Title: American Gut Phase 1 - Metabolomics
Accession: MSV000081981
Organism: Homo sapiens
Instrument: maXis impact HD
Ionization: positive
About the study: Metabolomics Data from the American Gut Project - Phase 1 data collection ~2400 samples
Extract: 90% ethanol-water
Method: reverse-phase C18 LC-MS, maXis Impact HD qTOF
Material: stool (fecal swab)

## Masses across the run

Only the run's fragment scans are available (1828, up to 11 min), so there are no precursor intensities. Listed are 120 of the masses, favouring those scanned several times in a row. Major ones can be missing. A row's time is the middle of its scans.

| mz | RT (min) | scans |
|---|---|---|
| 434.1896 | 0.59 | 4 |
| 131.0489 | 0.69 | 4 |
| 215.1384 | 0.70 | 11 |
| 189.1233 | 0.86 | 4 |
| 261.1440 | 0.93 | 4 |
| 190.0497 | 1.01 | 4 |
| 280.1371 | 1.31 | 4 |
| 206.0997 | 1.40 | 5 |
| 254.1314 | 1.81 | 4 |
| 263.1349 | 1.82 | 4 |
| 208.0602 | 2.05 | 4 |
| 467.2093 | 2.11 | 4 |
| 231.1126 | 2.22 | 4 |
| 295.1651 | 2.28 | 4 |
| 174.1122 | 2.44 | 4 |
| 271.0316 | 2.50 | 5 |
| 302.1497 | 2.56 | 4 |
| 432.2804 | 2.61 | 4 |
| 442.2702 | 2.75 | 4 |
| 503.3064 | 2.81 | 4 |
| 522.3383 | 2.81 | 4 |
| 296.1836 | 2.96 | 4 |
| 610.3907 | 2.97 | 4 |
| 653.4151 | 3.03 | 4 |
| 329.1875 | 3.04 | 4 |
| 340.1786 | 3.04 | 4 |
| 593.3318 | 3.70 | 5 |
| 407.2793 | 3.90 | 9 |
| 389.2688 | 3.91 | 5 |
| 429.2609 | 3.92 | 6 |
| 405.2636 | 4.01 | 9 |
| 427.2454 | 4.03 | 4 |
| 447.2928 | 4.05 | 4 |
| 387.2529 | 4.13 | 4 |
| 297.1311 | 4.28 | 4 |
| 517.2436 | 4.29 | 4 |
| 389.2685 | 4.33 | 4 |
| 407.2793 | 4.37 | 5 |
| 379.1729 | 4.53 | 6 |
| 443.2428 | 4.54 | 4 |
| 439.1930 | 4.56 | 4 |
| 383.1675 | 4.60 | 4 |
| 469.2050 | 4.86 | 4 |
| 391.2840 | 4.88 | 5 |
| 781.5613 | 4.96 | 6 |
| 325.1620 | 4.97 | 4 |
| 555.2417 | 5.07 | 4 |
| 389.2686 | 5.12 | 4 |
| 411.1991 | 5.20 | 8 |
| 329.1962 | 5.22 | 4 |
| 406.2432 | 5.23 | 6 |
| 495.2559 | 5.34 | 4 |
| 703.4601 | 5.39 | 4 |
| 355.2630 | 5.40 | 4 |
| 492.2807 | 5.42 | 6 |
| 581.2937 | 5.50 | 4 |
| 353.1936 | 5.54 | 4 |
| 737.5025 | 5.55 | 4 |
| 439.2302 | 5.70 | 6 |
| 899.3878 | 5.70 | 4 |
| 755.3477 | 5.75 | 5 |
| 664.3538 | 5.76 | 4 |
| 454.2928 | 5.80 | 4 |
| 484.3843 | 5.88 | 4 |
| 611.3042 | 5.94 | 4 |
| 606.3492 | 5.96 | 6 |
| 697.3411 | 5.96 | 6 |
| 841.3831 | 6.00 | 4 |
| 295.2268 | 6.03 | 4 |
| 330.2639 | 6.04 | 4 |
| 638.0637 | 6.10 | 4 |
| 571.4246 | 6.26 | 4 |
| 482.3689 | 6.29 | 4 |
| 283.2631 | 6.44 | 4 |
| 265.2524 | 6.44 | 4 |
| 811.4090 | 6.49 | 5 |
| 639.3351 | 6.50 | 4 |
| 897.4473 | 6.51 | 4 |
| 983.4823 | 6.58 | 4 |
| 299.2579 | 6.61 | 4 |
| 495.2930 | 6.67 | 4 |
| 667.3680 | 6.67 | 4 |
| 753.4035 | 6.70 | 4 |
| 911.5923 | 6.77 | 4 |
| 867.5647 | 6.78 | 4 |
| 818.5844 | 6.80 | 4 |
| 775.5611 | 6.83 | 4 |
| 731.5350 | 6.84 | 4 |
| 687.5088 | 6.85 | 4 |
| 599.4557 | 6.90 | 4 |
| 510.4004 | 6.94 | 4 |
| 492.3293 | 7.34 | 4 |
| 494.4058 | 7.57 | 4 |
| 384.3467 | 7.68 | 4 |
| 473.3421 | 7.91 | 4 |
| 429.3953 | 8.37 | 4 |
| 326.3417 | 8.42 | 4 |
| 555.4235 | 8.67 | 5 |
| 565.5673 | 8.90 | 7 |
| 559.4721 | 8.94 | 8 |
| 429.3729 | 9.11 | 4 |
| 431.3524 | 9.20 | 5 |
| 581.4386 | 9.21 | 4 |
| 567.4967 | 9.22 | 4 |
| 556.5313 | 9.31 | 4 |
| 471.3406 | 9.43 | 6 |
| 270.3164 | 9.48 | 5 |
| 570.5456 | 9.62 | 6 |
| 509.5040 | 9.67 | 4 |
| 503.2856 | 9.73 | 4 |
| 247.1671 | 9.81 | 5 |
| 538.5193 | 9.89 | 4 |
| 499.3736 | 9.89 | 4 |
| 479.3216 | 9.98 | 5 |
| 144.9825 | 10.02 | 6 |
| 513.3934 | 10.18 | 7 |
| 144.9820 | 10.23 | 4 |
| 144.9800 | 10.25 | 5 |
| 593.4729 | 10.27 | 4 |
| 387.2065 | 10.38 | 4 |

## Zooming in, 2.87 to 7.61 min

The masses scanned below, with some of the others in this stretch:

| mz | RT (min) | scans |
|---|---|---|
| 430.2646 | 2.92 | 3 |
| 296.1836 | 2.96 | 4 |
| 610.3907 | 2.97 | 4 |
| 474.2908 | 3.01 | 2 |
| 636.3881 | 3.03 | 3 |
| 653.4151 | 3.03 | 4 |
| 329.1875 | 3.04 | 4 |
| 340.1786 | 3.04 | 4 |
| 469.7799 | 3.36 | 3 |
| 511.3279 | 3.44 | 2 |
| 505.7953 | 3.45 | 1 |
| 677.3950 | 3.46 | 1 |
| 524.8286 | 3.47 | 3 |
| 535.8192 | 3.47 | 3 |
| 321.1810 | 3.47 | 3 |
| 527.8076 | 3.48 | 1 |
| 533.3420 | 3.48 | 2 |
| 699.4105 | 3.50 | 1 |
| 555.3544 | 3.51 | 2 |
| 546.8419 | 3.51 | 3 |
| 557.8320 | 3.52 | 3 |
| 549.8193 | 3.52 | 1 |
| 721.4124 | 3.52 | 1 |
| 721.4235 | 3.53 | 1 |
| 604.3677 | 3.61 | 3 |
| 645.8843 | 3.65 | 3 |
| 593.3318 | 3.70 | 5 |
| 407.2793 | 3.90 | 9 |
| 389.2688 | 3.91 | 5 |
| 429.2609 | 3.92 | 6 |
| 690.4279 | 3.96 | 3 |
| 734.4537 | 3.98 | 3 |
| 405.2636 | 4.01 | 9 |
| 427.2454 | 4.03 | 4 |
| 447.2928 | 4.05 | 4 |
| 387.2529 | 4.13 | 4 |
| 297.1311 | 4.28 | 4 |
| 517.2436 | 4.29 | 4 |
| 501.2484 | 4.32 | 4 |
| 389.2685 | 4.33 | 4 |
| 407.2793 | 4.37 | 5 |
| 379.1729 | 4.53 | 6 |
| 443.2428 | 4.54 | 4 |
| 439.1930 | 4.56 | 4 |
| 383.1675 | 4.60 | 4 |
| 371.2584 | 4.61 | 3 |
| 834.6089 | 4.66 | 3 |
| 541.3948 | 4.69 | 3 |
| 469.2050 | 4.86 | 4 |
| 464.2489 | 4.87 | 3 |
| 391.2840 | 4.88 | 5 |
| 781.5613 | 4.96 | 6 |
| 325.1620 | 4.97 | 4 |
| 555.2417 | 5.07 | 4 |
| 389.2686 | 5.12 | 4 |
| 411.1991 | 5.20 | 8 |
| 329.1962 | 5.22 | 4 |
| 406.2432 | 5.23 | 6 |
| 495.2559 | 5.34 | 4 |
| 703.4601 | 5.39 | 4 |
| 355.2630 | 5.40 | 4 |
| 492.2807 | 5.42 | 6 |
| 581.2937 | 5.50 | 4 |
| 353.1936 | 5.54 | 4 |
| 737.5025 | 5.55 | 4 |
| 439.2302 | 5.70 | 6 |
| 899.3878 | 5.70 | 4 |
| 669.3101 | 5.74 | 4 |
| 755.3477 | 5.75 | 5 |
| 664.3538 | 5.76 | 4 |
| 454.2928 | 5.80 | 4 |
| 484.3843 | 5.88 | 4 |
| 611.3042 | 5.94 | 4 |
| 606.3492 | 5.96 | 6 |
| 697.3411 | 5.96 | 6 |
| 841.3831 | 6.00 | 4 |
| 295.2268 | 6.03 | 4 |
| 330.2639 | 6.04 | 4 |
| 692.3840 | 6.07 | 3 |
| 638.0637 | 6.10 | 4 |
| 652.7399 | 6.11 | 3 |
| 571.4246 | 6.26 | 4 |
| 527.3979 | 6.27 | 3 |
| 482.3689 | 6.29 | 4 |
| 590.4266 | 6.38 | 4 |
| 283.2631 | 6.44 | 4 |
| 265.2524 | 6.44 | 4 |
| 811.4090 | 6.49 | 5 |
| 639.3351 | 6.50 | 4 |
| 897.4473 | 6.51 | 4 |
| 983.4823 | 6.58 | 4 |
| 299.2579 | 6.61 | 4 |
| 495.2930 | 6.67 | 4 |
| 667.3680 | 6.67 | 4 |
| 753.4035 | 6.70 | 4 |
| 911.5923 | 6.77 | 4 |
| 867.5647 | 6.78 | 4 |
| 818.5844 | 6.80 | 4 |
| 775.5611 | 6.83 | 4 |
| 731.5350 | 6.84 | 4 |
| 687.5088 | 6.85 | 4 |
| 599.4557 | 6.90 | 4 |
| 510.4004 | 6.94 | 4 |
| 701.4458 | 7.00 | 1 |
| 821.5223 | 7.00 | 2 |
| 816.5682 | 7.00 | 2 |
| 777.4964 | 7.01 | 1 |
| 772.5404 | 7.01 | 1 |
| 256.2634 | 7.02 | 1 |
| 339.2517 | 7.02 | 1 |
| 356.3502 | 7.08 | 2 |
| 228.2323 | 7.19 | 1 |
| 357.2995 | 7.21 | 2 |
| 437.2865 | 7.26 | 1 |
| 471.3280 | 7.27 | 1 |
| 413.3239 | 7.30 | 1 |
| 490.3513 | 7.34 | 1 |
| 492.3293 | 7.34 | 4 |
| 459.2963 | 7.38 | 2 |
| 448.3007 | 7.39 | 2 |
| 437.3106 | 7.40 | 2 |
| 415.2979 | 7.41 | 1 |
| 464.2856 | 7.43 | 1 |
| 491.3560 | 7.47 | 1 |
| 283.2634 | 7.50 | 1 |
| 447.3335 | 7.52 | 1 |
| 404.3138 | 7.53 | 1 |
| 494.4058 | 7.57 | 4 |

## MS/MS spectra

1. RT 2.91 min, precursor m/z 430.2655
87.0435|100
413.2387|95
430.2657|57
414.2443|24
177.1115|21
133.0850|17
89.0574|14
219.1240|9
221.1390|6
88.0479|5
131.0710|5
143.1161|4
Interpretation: C18H40NO10+; most likely C18H36O10 as [M+NH4]+. No structure assigned.
Possible structures for C18H36O10 [M+NH4]+ (probability):
- CC(=O)OCCOCCOCCOCCOCCOCCOCCOCCO (in silico) 0.20
- none of these 0.80
Peak assignments:
- 87.0435 = C4H7O2+
- 131.0710 = C6H11O3+
- 133.0850 = C6H13O3+
- 177.1115 = C8H17O4+
- 221.1390 = C10H21O5+
- 413.2387 = C18H37O10+ (NH3 lost)
- 430.2657 = precursor

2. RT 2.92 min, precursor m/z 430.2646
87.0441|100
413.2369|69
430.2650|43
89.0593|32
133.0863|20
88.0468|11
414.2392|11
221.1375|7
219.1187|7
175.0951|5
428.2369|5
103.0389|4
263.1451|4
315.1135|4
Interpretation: C18H40NO10+; most likely C18H36O10 as [M+NH4]+. No structure assigned.
Possible structures for C18H36O10 [M+NH4]+ (probability):
- CC(=O)OCCOCCOCCOCCOCCOCCOCCOCCO (in silico) 0.20
- none of these 0.80
Peak assignments:
- 87.0441 = C4H7O2+
- 89.0593 = C4H9O2+
- 103.0389 = C4H7O3+
- 133.0863 = C6H13O3+
- 175.0951 = C8H15O4+
- 221.1375 = C10H21O5+
- 413.2369 = C18H37O10+ (NH3 lost)
- 430.2650 = precursor

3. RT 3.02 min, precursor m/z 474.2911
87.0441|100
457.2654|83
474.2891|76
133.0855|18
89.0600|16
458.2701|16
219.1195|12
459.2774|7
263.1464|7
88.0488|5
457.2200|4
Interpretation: C20H44NO11+; most likely C20H40O11 as [M+NH4]+. No structure assigned. Class: Organooxygen compounds.
Possible structures for C20H40O11 [M+NH4]+ (probability):
- CC(=O)OCCOCCOCCOCCOCCOCCOCCOCCOCCO (in silico) 0.20
- none of these 0.80
Peak assignments:
- 87.0441 = C4H7O2+
- 89.0600 = C4H9O2+
- 133.0855 = C6H13O3+
- 457.2654 = C20H41O11+ (NH3 lost)
- 474.2891 = precursor

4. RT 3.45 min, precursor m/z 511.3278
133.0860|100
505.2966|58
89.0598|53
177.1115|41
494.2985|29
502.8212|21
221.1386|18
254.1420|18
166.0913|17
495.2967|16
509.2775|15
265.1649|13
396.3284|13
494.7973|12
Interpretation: Tentative composition C28H47O8+. This scan alone may not settle the call.
Peak assignments:
- 265.1649 = C12H25O6+
- 495.2967 = C27H43O8+ (CH4 lost)

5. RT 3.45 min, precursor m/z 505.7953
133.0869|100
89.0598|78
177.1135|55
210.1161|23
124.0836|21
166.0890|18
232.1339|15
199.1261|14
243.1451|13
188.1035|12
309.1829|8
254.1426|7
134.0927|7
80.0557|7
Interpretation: By mass alone: 89.0598 C4H9O2+. Often a marker: 89.0598 (polyethylene glycol unit); isomers are possible.

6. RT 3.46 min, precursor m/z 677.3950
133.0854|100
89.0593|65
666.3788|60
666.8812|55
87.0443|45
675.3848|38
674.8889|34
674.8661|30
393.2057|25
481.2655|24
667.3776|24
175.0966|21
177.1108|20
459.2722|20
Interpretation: By mass alone: 89.0593 C4H9O2+, 87.0443 C4H7O2+. Often a marker: 89.0593 (polyethylene glycol unit); isomers are possible.

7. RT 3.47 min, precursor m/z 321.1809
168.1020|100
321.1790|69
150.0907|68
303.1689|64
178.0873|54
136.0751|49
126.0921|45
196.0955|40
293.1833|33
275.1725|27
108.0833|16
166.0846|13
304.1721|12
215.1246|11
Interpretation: C17H25N2O4+; most likely C17H24N2O4 as [M+H]+. No structure assigned. This scan alone may not settle the call.
Peak assignments:
- 136.0751 = C8H10NO+ (C9H15NO3 lost)
- 150.0907 = C9H12NO+ (C8H13NO3 lost)
- 168.1020 = C9H14NO2+ (C8H11NO2 lost)
- 196.0955 = C10H14NO3+ (C7H11NO lost)
- 303.1689 = C17H23N2O3+ (H2O lost)
- 321.1790 = precursor

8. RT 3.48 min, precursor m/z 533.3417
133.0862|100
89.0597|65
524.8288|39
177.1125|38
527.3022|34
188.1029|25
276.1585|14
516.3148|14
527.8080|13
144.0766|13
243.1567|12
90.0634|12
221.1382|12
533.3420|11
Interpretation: Mass differences fit NH3 to 516.3148. By mass alone: 133.0862 C6H13O3+, 89.0597 C4H9O2+. Often a marker: 133.0862 (polyethylene glycol unit), 89.0597 (polyethylene glycol unit); isomers are possible.

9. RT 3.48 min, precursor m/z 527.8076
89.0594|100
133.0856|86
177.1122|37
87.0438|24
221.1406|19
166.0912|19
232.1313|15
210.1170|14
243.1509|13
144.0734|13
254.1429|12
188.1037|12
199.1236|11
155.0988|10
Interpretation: By mass alone: 89.0594 C4H9O2+, 87.0438 C4H7O2+. Often a marker: 89.0594 (polyethylene glycol unit); isomers are possible.

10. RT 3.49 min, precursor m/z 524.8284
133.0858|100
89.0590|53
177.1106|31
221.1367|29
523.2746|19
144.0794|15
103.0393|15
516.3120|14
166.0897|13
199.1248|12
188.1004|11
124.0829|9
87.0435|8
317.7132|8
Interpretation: By mass alone: 103.0393 C4H7O3+, 89.0590 C4H9O2+, 87.0435 C4H7O2+. Often a marker: 89.0590 (polyethylene glycol unit); isomers are possible.

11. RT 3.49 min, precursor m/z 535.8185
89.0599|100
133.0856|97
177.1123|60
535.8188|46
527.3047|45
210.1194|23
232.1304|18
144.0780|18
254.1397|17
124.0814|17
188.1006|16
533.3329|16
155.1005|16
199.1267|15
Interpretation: By mass alone: 89.0599 C4H9O2+. Often a marker: 89.0599 (polyethylene glycol unit); isomers are possible.

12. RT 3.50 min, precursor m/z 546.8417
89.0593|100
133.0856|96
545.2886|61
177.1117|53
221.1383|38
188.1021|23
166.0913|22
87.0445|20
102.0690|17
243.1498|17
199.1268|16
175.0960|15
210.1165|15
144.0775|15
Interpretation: By mass alone: 89.0593 C4H9O2+, 87.0445 C4H7O2+. Often a marker: 89.0593 (polyethylene glycol unit); isomers are possible.

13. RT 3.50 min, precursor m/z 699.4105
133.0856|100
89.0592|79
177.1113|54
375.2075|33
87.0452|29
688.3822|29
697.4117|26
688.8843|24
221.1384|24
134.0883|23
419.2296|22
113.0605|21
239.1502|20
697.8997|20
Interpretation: By mass alone: 113.0605 C6H9O2+, 89.0592 C4H9O2+. Often a marker: 89.0592 (polyethylene glycol unit); isomers are possible.

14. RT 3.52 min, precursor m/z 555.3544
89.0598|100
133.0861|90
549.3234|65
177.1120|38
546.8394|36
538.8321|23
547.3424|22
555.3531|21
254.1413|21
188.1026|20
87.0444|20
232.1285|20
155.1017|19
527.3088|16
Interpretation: Tentative composition C30H51O9+. This scan alone may not settle the call.

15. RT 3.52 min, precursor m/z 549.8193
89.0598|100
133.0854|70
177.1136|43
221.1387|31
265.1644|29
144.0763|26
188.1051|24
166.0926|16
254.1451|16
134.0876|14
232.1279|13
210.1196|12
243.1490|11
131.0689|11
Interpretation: By mass alone: 144.0763 C5H10N3O2+, 89.0598 C4H9O2+. Often a marker: 89.0598 (polyethylene glycol unit); isomers are possible.

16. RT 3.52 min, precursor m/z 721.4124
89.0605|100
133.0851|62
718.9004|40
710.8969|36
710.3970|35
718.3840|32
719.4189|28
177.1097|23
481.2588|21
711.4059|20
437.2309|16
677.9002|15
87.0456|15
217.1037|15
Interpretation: Tentative composition C37H62NaO12+.

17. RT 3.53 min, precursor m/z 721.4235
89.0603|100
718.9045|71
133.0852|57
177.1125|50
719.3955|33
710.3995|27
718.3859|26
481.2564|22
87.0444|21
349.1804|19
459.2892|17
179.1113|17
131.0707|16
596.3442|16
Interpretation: By mass alone: 131.0707 C6H11O3+, 89.0603 C4H9O2+, 87.0444 C4H7O2+. Often a marker: 89.0603 (polyethylene glycol unit); isomers are possible.

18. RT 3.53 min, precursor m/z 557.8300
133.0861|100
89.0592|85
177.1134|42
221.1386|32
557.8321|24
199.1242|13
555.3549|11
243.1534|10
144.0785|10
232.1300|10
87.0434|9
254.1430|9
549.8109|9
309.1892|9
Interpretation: By mass alone: 133.0861 C6H13O3+, 89.0592 C4H9O2+, 87.0434 C4H7O2+. Often a marker: 133.0861 (polyethylene glycol unit), 89.0592 (polyethylene glycol unit); isomers are possible.

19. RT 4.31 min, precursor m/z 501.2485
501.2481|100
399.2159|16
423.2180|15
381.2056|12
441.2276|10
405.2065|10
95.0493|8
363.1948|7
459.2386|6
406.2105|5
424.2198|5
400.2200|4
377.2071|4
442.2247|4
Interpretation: Ion formula C28H37O8+; adduct and structure open.
Peak assignments:
- 95.0493 = C6H7O+
- 363.1948 = C24H27O3+ (C4H10O5 lost)
- 381.2056 = C24H29O4+ (C4H8O4 lost)
- 399.2159 = C24H31O5+ (C4H6O3 lost)
- 405.2065 = C26H29O4+
- 423.2180 = C26H31O5+ (C2H6O3 lost)
- 441.2276 = C26H33O6+ (C2H4O2 lost)
- 459.2386 = C26H35O7+ (C2H2O lost)
- 501.2481 = precursor

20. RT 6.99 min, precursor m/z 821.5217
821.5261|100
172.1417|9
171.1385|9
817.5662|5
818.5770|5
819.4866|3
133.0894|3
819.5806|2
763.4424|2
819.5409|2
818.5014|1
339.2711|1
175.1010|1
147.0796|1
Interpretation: Tentative composition C40H78NaO15+. This scan alone may not settle the call.

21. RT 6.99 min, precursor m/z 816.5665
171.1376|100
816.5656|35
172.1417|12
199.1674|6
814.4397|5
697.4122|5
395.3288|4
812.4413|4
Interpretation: [M+NH4]+ of C40H78O15; a weak lead is CCCCCCCC(=O)OCCOCCOCCOCCOCCOCCOCCOCCOCCOCCOCCOCCOC(=O)CCCCCCC or something close to it. This scan alone may not settle the call.
Possible structures for C40H78O15 [M+NH4]+ (probability):
- CCCCCCCC(=O)OCCOCCOCCOCCOCCOCCOCCOCCOCCOCCOCCOCCOC(=O)CCCCCCC 0.39
- CCCCCCCCCC(=O)OCCOCCOCCOCCOCCOCCOCCOCCOCCOCCOCCOCCOC(=O)CCCCC 0.10
- CCCCC(CC)C(=O)OCCOCCOCCOCCOCCOCCOCCOCCOCCOCCOCCOCCOC(=O)C(CC)CCCC 0.10
- CCCCCCCC(=O)OCCOCCOCCOCCOCCOCCOCCOCCOCCOCCOCCOCCOC(=O)C(CC)CCCC 0.08
- none of these 0.33
Peak assignments:
- 171.1376 = C10H19O2+
- 395.3288 = C28H43O+
- 816.5656 = precursor

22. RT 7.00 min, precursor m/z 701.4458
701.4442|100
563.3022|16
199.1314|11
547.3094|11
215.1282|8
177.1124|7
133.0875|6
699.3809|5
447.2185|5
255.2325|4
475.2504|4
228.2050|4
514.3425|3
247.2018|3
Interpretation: C35H66NaO12+; most likely C35H66O12 as [M+Na]+. No structure assigned. This ion alone may not settle the call.
Peak assignments:
- 177.1124 = C8H17O4+
- 199.1314 = C11H19O3+
- 215.1282 = C11H19O4+
- 247.2018 = C15H28NaO+
- 255.2325 = C16H31O2+
- 447.2185 = C19H36NaO10+
- 701.4442 = precursor

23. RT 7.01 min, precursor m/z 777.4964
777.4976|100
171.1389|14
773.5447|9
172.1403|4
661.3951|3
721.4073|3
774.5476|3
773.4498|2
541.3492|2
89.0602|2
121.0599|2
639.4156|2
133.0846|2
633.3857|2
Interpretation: Tentative composition C38H74NaO14+. This scan alone may not settle the call.

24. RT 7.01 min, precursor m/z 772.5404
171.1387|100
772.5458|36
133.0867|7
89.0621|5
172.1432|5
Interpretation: [M+NH4]+ of C38H74O14; a weak lead is CCCCCCCC(=O)OCCOCCOCCOCCOCCOCCOCCOCCOCCOCCOCCOC(=O)CCCCCCC or something close to it. This scan alone may not settle the call.
Possible structures for C38H74O14 [M+NH4]+ (probability):
- CCCCCCCC(=O)OCCOCCOCCOCCOCCOCCOCCOCCOCCOCCOCCOC(=O)CCCCCCC 0.23
- CCCCCCCCCC(=O)OCCOCCOCCOCCOCCOCCOCCOCCOCCOCCOCCOC(=O)CCCCC 0.19
- CCCCCCCC(=O)OCCOCCOCCOCCOCCOCCOCCOCCOCCOCCOCCOC(=O)C(CC)CCCC 0.11
- CCCCC(CC)C(=O)OCCOCCOCCOCCOCCOCCOCCOCCOCCOCCOCCOC(=O)C(CC)CCCC 0.04
- none of these 0.43
Peak assignments:
- 171.1387 = C10H19O2+
- 772.5458 = precursor

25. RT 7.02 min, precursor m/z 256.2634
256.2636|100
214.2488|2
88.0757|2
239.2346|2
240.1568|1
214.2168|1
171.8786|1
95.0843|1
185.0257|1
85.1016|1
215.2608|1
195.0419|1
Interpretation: C16H34NO+; most likely C16H33NO as [M+H]+. No structure assigned.

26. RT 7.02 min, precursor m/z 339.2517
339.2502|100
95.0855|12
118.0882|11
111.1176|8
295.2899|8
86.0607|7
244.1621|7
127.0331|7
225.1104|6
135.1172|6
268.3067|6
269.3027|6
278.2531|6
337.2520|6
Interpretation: Tentative composition C18H36NaO4+. This scan alone may not settle the call.

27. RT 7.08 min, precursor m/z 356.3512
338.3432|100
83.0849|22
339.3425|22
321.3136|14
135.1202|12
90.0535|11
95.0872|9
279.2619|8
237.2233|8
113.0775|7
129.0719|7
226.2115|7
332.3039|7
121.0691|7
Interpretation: C22H46NO2+; most likely C22H45NO2 as [M+H]+. No structure assigned.
Peak assignments:
- 83.0849 = C6H11+
- 321.3136 = C22H41O+ (H2O + NH3 lost)
- 338.3432 = C22H44NO+ (H2O lost)

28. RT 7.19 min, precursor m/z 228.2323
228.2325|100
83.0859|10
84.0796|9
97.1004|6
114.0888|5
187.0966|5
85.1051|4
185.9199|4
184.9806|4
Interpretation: [M+H]+ of C14H29NO; a weak lead is Tetradecanamide, CCCCCCCCCCCCCC(N)=O or something close to it.
Peak assignments:
- 83.0859 = C6H11+ (C8H19NO lost)
- 84.0796 = C5H10N+ (C9H20O lost)
- 97.1004 = C7H13+ (C7H17NO lost)
- 228.2325 = precursor

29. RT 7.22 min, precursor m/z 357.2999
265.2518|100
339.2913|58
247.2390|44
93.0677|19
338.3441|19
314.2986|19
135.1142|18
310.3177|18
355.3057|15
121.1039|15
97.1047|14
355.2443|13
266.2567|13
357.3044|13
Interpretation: Ion formula C21H41O4+; adduct and structure open. Much of the strong signal is not assigned to this ion.

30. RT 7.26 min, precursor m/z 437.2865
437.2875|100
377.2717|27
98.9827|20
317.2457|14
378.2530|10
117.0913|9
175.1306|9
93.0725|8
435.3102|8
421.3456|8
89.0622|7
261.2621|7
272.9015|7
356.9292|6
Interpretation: Tentative composition C23H42NaO6+. This scan alone may not settle the call.

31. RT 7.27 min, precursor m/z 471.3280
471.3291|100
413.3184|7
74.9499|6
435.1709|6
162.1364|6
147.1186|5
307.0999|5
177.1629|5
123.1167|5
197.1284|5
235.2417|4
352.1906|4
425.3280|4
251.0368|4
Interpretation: Tentative composition C24H48NaO7+. This ion alone may not settle the call.

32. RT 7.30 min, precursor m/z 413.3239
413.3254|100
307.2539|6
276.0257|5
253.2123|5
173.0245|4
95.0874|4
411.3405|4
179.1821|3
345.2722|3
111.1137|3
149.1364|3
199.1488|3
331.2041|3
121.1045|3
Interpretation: Tentative composition C24H45O5+. This scan alone may not settle the call.

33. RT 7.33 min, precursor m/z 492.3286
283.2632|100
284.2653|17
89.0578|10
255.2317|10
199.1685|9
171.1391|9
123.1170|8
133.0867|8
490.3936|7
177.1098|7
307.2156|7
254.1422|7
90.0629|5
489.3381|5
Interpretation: Tentative composition C28H46NO6+. This scan alone may not settle the call.
Peak assignments:
- 123.1170 = C9H15+
- 199.1685 = C12H23O2+
- 255.2317 = C16H31O2+
- 283.2632 = C18H35O2+

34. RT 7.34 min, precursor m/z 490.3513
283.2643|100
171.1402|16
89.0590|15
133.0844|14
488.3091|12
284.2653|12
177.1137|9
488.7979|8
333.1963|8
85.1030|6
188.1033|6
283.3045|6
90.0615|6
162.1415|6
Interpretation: Tentative composition C29H48NO5+. The call may need more than this one scan.
Peak assignments:
- 283.2643 = C18H35O2+

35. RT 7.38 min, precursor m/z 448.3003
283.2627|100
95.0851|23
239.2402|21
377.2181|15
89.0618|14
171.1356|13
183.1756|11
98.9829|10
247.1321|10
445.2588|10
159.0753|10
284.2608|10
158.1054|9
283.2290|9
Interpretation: By mass alone: 159.0753 C6H11N2O3+, 95.0851 C7H11+.

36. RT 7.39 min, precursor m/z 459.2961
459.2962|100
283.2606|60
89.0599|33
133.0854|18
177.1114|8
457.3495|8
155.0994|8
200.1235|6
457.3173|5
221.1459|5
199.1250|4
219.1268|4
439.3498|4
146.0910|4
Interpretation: Tentative composition C28H40N2NaO2+. This ion alone may not settle the call.

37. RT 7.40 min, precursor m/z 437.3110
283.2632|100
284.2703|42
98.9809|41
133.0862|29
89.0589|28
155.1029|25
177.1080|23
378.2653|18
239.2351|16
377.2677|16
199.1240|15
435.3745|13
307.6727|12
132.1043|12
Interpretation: Tentative composition C22H45O8+.
Peak assignments:
- 89.0589 = C4H9O2+
- 133.0862 = C6H13O3+
- 239.2351 = C16H31O+ (C6H14O7 lost)
- 283.2632 = C18H35O2+ (C4H10O6 lost)

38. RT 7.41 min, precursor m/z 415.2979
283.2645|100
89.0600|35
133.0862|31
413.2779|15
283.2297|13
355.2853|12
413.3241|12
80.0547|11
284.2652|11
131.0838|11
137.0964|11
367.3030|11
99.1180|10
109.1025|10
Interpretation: By mass alone: 137.0964 C9H13O+, 133.0862 C6H13O3+, 89.0600 C4H9O2+. Often a marker: 133.0862 (polyethylene glycol unit), 89.0600 (polyethylene glycol unit); isomers are possible.

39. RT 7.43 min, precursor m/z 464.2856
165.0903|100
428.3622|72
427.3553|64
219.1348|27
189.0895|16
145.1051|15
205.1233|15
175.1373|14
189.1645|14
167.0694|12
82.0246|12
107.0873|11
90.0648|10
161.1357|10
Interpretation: Unknown.

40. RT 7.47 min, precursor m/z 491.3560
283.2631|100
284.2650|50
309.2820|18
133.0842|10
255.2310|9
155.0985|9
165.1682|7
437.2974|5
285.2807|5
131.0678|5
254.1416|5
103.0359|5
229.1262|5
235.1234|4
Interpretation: [M+H]+ of C26H50O8; a weak lead is CCCCCCCCCCCCCCCC(=O)OCCOCCOCCOCCOCC(=O)O or something close to it. This scan alone may not settle the call.
Peak assignments:
- 255.2310 = C16H31O2+
- 283.2631 = C18H35O2+

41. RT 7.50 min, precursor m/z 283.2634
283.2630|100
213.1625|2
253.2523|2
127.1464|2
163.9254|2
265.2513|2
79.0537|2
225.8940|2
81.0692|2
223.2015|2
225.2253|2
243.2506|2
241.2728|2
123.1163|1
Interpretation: Ion formula C18H35O2+; adduct and structure open. May be an in-source fragment.

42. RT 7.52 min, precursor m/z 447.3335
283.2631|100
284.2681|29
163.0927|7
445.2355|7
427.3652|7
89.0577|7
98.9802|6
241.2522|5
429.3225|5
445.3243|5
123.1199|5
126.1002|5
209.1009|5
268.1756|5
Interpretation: [M+H]+ of C24H46O7; a weak lead is 2-[2-[2-(2-hexadecanoyloxyethoxy)ethoxy]ethoxy]acetic acid, CCCCCCCCCCCCCCCC(=O)OCCOCCOCCOCC(=O)O or something close to it.
Peak assignments:
- 209.1009 = C8H17O6+
- 241.2522 = C16H33O+
- 283.2631 = C18H35O2+ (C6H12O5 lost)
- 429.3225 = C24H45O6+ (H2O lost)

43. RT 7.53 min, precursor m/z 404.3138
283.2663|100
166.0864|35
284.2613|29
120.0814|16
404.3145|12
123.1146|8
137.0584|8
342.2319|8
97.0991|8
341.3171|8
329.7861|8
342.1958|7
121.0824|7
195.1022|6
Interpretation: Tentative composition C25H42NO3+. This scan alone may not settle the call. Much of the strong signal is not assigned to this ion.

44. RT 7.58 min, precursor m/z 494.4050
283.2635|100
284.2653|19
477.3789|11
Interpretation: Ion formula C26H56NO7+; adduct and structure open. Much of the strong signal is not assigned to this ion.

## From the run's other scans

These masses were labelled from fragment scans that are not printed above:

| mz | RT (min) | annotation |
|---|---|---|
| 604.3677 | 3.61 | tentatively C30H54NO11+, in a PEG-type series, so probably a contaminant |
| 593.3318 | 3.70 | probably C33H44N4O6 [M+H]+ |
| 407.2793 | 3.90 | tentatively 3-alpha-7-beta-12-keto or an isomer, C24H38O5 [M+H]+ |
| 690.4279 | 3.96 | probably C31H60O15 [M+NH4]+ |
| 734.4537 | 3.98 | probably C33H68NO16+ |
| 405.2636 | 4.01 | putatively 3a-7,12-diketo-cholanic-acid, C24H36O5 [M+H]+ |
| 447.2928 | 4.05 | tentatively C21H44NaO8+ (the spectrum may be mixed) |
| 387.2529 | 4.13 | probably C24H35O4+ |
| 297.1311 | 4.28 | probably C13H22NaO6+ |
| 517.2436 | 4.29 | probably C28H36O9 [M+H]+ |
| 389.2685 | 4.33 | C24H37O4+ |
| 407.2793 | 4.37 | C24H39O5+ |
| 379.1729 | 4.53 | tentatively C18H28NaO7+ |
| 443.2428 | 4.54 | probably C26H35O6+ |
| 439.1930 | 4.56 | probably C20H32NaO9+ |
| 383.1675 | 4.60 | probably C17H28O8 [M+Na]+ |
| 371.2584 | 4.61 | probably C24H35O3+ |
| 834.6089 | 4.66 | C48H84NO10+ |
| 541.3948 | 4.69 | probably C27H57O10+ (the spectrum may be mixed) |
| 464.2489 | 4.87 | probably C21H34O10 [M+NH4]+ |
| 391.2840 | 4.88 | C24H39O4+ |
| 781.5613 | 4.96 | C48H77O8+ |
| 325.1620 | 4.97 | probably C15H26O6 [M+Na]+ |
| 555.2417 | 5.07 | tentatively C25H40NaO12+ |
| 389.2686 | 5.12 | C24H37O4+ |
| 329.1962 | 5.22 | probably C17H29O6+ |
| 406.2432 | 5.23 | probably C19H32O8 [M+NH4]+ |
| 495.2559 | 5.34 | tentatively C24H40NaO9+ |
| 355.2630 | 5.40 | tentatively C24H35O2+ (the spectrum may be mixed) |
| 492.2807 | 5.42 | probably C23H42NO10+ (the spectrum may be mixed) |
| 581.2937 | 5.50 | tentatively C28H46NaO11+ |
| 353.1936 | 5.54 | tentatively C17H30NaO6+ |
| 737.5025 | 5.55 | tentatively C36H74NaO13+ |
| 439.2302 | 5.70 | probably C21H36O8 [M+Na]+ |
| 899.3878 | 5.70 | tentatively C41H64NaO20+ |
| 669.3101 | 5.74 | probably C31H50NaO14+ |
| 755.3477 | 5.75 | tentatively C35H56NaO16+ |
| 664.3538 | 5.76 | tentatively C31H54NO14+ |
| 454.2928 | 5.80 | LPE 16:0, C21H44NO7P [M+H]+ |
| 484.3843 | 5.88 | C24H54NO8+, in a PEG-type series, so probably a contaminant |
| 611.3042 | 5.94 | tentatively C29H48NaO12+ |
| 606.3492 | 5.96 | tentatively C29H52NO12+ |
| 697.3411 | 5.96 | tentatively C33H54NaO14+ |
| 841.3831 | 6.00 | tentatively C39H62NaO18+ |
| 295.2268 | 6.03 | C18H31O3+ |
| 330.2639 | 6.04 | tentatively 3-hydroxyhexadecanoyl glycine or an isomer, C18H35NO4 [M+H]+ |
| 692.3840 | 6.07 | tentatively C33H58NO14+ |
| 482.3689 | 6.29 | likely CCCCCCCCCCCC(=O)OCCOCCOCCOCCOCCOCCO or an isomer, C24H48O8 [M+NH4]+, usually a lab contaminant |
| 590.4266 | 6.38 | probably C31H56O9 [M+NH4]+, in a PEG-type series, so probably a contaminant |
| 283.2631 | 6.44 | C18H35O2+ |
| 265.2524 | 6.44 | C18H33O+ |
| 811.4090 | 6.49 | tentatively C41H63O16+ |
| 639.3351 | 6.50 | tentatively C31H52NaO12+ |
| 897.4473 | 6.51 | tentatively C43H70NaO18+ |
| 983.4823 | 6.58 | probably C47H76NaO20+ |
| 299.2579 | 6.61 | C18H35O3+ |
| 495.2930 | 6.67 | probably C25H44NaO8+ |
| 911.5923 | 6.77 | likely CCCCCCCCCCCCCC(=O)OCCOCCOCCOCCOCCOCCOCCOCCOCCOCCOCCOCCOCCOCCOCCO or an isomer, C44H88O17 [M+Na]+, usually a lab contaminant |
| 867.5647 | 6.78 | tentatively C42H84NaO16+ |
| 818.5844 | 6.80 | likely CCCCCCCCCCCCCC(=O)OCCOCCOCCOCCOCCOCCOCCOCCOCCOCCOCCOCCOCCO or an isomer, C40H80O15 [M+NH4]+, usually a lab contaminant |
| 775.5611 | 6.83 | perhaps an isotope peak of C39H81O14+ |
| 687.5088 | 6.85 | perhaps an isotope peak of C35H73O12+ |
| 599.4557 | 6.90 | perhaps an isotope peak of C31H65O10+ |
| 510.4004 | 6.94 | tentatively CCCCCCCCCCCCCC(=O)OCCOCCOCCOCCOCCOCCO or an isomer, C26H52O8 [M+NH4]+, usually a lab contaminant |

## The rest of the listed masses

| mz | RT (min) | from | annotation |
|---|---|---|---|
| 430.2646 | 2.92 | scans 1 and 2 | probably C18H36O10 [M+NH4]+, in a PEG-type series, so probably a contaminant |
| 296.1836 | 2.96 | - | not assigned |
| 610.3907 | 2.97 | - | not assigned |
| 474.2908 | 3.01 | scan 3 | probably C20H40O11 [M+NH4]+, in a PEG-type series, so probably a contaminant |
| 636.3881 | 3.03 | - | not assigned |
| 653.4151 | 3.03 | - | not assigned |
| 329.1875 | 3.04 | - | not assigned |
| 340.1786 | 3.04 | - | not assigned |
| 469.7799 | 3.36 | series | likely a PEG-type polymer or detergent, in a series with steps of C2H4O |
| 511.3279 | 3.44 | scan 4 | tentatively C28H47O8+, in a PEG-type series, so probably a contaminant |
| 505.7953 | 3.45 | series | likely a PEG-type polymer or detergent, in a series with steps of C2H4O |
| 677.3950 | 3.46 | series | likely a PEG-type polymer or detergent, in a series with steps of C2H4O |
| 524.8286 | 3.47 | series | likely a PEG-type polymer or detergent, in a series with steps of C2H4O |
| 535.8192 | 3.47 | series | likely a PEG-type polymer or detergent, in a series with steps of C2H4O |
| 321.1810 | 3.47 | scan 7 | probably C17H24N2O4 [M+H]+ |
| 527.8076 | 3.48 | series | likely a PEG-type polymer or detergent, in a series with steps of C2H4O |
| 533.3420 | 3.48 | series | likely a PEG-type polymer or detergent, in a series with steps of C2H4O |
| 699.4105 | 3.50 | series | likely a PEG-type polymer or detergent, in a series with steps of C2H4O |
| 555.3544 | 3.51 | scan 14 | tentatively C30H51O9+, in a PEG-type series, so probably a contaminant |
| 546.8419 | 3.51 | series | likely a PEG-type polymer or detergent, in a series with steps of C2H4O |
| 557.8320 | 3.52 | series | likely a PEG-type polymer or detergent, in a series with steps of C2H4O |
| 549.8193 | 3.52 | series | likely a PEG-type polymer or detergent, in a series with steps of C2H4O |
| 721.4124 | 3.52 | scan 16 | tentatively C37H62NaO12+ |
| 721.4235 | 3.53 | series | likely a PEG-type polymer or detergent, in a series with steps of C2H4O |
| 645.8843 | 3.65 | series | likely a PEG-type polymer or detergent, in a series with steps of C2H4O |
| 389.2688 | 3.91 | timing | probably [M+H-H2O]+ of the molecule that gives 407.2793 (tentatively 3-alpha-7-beta-12-keto or an isomer) |
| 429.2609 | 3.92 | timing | probably [M+Na]+ of the molecule that gives 407.2793 (tentatively 3-alpha-7-beta-12-keto or an isomer) |
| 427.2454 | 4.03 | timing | probably [M+Na]+ of the molecule that gives 405.2636 (putatively 3a-7,12-diketo-cholanic-acid) |
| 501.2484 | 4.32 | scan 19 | C28H37O8+ |
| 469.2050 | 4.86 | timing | probably [M+Na]+ of the molecule that gives 464.2489 (C21H34O10) |
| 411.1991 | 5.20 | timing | probably [M+Na]+ of the molecule that gives 406.2432 (C19H32O8) |
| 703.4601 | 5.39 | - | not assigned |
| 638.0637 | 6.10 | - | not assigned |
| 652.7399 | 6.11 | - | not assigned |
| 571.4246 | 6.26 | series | likely a PEG-type polymer or detergent, in a series with steps of C2H4O |
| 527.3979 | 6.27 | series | likely a PEG-type polymer or detergent, in a series with steps of C2H4O |
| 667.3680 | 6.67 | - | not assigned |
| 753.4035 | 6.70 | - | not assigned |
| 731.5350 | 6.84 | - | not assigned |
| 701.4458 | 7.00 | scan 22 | probably C35H66O12 [M+Na]+ |
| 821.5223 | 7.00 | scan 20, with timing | probably [M+Na]+ of the molecule that gives 816.5682 (C40H78O15), usually a lab contaminant |
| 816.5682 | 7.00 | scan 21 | tentatively CCCCCCCC(=O)OCCOCCOCCOCCOCCOCCOCCOCCOCCOCCOCCOCCOC(=O)CCCCCCC or an isomer, C40H78O15 [M+NH4]+, usually a lab contaminant |
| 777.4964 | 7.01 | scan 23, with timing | probably [M+Na]+ of the molecule that gives 772.5404 (C38H74O14), usually a lab contaminant |
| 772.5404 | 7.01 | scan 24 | tentatively CCCCCCCC(=O)OCCOCCOCCOCCOCCOCCOCCOCCOCCOCCOCCOC(=O)CCCCCCC or an isomer, C38H74O14 [M+NH4]+, usually a lab contaminant |
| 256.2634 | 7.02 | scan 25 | probably C16H33NO [M+H]+ |
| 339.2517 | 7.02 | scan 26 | tentatively C18H36NaO4+ |
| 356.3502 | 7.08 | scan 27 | probably C22H45NO2 [M+H]+ |
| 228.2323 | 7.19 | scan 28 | tentatively Tetradecanamide or an isomer, C14H29NO [M+H]+, usually a lab contaminant |
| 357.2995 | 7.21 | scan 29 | probably C21H41O4+ (the spectrum may be mixed) |
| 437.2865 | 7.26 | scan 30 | tentatively C23H42NaO6+ |
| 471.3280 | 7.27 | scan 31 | tentatively C24H48NaO7+ |
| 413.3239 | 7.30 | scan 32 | tentatively C24H45O5+ |
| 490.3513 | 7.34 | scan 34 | tentatively C29H48NO5+ |
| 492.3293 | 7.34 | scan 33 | tentatively C28H46NO6+ |
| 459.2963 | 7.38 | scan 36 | tentatively C28H40N2NaO2+ |
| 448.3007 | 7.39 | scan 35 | not assigned |
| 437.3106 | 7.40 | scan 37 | tentatively C22H45O8+ |
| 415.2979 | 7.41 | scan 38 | not assigned |
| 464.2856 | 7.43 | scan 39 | not assigned |
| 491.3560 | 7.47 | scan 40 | tentatively CCCCCCCCCCCCCCCC(=O)OCCOCCOCCOCCOCC(=O)O or an isomer, C26H50O8 [M+H]+, usually a lab contaminant |
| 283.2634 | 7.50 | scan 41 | probably C18H35O2+ |
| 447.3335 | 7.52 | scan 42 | tentatively 2-[2-[2-(2-hexadecanoyloxyethoxy)ethoxy]ethoxy]acetic acid or an isomer, C24H46O7 [M+H]+, usually a lab contaminant |
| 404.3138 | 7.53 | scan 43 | tentatively C25H42NO3+ (the spectrum may be mixed) |
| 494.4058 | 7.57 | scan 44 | probably C26H56NO7+ (the spectrum may be mixed) |

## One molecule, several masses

- At 3.90 min, 3 masses probably come from one molecule, tentatively 3-alpha-7-beta-12-keto or an isomer (C24H38O5): 407.2793 [M+H]+, 429.2609 [M+Na]+ and 389.2688 [M+H-H2O]+.
- At 4.01 min, 2 masses probably come from one molecule, putatively 3a-7,12-diketo-cholanic-acid (C24H36O5): 405.2636 [M+H]+ and 427.2454 [M+Na]+.
- At 4.87 min, 2 masses probably come from one molecule, C21H34O10: 464.2489 [M+NH4]+ and 469.2050 [M+Na]+.
- At 5.23 min, 2 masses probably come from one molecule, C19H32O8: 406.2432 [M+NH4]+ and 411.1991 [M+Na]+.
- At 7.00 min, 2 masses probably come from one molecule, tentatively CCCCCCCC(=O)OCCOCCOCCOCCOCCOCCOCCOCCOCCOCCOCCOCCOC(=O)CCCCCCC or an isomer (C40H78O15), usually a lab contaminant: 816.5682 [M+NH4]+ and 821.5223 [M+Na]+.
- At 7.01 min, 2 masses probably come from one molecule, tentatively CCCCCCCC(=O)OCCOCCOCCOCCOCCOCCOCCOCCOCCOCCOCCOC(=O)CCCCCCC or an isomer (C38H74O14), usually a lab contaminant: 772.5404 [M+NH4]+ and 777.4964 [M+Na]+.